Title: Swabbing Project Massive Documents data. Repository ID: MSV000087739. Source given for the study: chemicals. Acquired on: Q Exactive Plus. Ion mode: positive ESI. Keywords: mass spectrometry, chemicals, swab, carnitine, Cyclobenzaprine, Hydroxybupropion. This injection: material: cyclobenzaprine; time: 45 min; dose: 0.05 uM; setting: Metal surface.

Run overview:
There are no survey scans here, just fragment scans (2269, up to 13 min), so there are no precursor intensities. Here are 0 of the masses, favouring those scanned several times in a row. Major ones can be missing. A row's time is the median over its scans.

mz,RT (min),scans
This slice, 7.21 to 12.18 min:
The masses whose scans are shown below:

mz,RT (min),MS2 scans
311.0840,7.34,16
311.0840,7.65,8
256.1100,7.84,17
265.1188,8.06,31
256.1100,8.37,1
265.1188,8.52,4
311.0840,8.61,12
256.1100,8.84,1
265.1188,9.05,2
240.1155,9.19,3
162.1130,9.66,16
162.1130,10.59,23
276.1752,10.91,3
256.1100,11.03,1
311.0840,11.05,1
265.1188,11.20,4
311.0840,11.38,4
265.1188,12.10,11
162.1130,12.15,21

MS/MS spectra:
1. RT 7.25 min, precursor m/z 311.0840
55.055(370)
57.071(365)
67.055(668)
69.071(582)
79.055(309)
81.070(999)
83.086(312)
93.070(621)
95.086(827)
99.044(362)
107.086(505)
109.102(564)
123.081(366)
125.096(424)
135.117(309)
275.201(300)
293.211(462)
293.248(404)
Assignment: Fragments with one fitting formula: 95.086 C7H11+, 93.070 C7H9+, 81.070 C6H9+, 69.071 C5H9+, 67.055 C5H7+. Ranked ion formulas (unconfirmed): C19H16ClO2+ 0.42; C18H16O3P+ 0.38.

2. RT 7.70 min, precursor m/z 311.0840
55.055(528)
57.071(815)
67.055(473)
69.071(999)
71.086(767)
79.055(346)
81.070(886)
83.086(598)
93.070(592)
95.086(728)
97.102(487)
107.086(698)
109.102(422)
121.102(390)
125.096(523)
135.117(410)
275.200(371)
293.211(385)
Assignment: Fragments with one fitting formula: 95.086 C7H11+, 81.070 C6H9+, 71.086 C5H11+, 69.071 C5H9+, 57.071 C4H9+. Ranked ion formulas (unconfirmed): C19H16ClO2+ 0.43; C18H16O3P+ 0.42.

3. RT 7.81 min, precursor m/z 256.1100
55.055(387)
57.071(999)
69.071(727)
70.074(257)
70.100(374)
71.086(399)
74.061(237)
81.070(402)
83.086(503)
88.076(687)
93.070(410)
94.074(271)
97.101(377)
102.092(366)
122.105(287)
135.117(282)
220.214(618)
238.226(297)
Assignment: Ion C13H19ClNO2+, likely [M+H]+ of C13H18ClNO2; structure open. This scan alone may not settle the call.

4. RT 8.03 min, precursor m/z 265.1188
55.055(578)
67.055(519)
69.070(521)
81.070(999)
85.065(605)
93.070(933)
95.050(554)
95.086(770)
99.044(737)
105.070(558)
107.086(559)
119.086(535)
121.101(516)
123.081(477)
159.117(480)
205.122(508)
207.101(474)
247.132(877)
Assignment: [M+H]+ of C13H16N2O4, probably Phenylacetylglutamine, NC(=O)CCC(NC(=O)Cc1ccccc1)C(=O)O. Class: Carboxylic acids and derivatives. This scan alone may not settle the call.
Structure candidates for C13H16N2O4 [M+H]+, most likely first: 0.75 Phenylacetylglutamine, NC(=O)CCC(NC(=O)Cc1ccccc1)C(=O)O; 0.03 2-amino-5-oxo-5-[(2-phenylacetyl)amino]pentanoic acid, NC(CCC(=O)NC(=O)Cc1ccccc1)C(=O)O; 0.22 other

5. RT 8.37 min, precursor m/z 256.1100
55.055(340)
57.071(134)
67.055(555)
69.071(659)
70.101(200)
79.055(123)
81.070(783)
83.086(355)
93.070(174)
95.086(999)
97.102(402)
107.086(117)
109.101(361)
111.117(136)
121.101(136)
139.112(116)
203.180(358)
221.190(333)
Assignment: Best ion formula, uncertain: C13H19ClNO2+. This scan alone may not settle the call.

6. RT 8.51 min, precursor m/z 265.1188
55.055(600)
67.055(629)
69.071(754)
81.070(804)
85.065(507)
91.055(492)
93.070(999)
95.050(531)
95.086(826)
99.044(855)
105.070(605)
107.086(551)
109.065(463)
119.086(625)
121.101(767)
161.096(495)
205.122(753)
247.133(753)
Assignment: [M+H]+ of C13H16N2O4, probably Phenylacetylglutamine, NC(=O)CCC(NC(=O)Cc1ccccc1)C(=O)O. Class: Carboxylic acids and derivatives. This scan alone may not settle the call.
Structure candidates for C13H16N2O4 [M+H]+, most likely first: 0.75 Phenylacetylglutamine, NC(=O)CCC(NC(=O)Cc1ccccc1)C(=O)O; 0.25 other

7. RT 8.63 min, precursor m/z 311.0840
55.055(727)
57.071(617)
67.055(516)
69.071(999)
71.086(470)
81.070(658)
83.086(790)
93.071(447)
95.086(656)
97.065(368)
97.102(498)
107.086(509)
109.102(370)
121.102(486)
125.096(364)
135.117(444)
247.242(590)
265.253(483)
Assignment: Fragments with one fitting formula: 95.086 C7H11+, 83.086 C6H11+, 81.070 C6H9+, 69.071 C5H9+, 55.055 C4H7+. Ranked ion formulas (unconfirmed): C19H16ClO2+ 0.42; C18H16O3P+ 0.38.

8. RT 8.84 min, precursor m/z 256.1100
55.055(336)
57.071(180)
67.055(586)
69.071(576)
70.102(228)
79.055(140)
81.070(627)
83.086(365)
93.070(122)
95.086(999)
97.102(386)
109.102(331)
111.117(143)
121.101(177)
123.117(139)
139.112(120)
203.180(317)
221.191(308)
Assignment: Best ion formula, uncertain: C13H19ClNO2+. This spectrum alone may not be enough to confirm it.

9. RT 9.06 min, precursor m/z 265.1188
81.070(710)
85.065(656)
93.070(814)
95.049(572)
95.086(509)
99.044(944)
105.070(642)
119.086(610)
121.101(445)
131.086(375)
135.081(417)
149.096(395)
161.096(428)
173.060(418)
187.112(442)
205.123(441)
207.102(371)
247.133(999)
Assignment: Composition C13H17N2O4+; not identified further. This scan alone may not settle the call.

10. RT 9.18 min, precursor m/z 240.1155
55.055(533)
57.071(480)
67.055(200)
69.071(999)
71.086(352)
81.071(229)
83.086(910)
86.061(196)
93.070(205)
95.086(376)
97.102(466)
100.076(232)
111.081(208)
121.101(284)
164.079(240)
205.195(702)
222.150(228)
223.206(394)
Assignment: Best ion formula, uncertain: C13H19ClNO+.

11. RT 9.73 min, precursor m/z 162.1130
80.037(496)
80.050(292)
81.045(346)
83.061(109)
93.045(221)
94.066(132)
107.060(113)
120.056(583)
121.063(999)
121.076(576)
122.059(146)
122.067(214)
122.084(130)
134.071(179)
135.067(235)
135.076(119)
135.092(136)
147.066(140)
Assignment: Composition C7H16NO3+; not identified further. This scan alone may not settle the call. Much of the strong signal is not assigned to this ion.

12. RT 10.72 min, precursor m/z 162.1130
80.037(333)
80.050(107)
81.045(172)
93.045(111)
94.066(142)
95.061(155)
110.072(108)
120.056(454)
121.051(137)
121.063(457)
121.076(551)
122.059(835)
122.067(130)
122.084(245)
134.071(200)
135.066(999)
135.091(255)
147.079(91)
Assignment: Best ion formula, uncertain: C7H16NO3+. This spectrum alone may not be enough to confirm it.

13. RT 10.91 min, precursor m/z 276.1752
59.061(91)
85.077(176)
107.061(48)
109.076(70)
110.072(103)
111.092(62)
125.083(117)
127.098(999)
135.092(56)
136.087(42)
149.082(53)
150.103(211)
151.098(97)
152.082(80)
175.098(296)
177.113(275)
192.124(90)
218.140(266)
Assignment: Composition C20H22N+; not identified further. This scan alone may not settle the call. Much of the strong signal is not assigned to this ion.

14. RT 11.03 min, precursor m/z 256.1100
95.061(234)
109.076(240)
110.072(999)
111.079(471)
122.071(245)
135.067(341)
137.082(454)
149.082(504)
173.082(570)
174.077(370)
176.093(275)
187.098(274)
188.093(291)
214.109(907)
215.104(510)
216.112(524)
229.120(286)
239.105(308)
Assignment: Probably not a sample metabolite as such: magnesium adduct ion, MgC18H16+.

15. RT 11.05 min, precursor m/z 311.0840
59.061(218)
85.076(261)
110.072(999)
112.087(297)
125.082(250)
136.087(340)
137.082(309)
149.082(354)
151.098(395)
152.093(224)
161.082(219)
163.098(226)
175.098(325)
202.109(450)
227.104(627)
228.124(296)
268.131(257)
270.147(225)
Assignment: Fragments with one fitting formula: 85.076 C4H9N2+, 59.061 C2H7N2+.

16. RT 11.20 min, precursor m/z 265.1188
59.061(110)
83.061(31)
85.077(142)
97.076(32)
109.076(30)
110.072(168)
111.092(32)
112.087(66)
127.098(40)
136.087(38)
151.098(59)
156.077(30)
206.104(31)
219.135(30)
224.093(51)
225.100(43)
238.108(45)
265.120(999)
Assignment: Neutral losses: HCN to 238.108. Best ion formula, uncertain: C13H17N2O4+. This scan alone may not settle the call.

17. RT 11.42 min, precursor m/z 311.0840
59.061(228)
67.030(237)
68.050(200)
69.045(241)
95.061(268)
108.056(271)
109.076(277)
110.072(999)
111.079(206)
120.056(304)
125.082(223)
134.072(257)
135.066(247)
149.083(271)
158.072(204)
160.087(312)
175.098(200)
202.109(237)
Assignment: Fragments with one fitting formula: 109.076 C6H9N2+, 95.061 C5H7N2+, 69.045 C3H5N2+, 67.030 C3H3N2+, 59.061 C2H7N2+.

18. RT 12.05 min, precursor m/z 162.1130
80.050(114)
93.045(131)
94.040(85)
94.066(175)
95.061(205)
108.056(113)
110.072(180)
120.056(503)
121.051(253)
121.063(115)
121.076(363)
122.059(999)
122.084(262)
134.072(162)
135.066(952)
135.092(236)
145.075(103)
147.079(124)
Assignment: Composition C7H16NO3+; not identified further. This scan alone may not settle the call.

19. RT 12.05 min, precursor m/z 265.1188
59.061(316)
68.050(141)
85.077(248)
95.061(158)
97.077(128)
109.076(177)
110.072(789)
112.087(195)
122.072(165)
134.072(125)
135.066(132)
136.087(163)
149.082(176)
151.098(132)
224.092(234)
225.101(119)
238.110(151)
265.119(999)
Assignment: Best ion formula, uncertain: C13H17N2O4+. This scan alone may not settle the call.

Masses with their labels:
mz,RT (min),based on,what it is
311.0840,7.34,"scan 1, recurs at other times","unlabelled (perhaps background, or a peak's tail)"
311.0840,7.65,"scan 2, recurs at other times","unlabelled (perhaps background, or a peak's tail)"
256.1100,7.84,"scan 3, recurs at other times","probably C13H18ClNO2 [M+H]+ (perhaps background, or a peak's tail)"
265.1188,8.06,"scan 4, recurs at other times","likely Phenylacetylglutamine, C13H16N2O4 [M+H]+ (perhaps background, or a peak's tail)"
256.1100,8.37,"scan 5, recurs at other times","tentatively C13H19ClNO2+ (perhaps background, or a peak's tail)"
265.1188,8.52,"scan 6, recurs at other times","likely Phenylacetylglutamine, C13H16N2O4 [M+H]+ (perhaps background, or a peak's tail)"
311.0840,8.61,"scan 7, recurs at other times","unlabelled (perhaps background, or a peak's tail)"
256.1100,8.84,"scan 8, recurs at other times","tentatively C13H19ClNO2+ (perhaps background, or a peak's tail)"
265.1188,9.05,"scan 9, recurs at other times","probably C13H17N2O4+ (perhaps background, or a peak's tail)"
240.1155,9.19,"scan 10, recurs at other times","tentatively C13H19ClNO+ (perhaps background, or a peak's tail)"
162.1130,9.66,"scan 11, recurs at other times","probably C7H16NO3+ (the spectrum may be mixed) (perhaps background, or a peak's tail)"
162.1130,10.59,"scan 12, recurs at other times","tentatively C7H16NO3+ (perhaps background, or a peak's tail)"
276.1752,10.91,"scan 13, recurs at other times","probably C20H22N+ (the spectrum may be mixed) (perhaps background, or a peak's tail)"
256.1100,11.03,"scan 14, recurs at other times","probably a magnesium adduct ion (perhaps background, or a peak's tail)"
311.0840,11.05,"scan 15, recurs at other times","unlabelled (perhaps background, or a peak's tail)"
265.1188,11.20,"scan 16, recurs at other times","tentatively C13H17N2O4+ (perhaps background, or a peak's tail)"
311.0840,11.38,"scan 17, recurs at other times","unlabelled (perhaps background, or a peak's tail)"
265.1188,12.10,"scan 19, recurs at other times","tentatively C13H17N2O4+ (perhaps background, or a peak's tail)"
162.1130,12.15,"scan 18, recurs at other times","probably C7H16NO3+ (perhaps background, or a peak's tail)"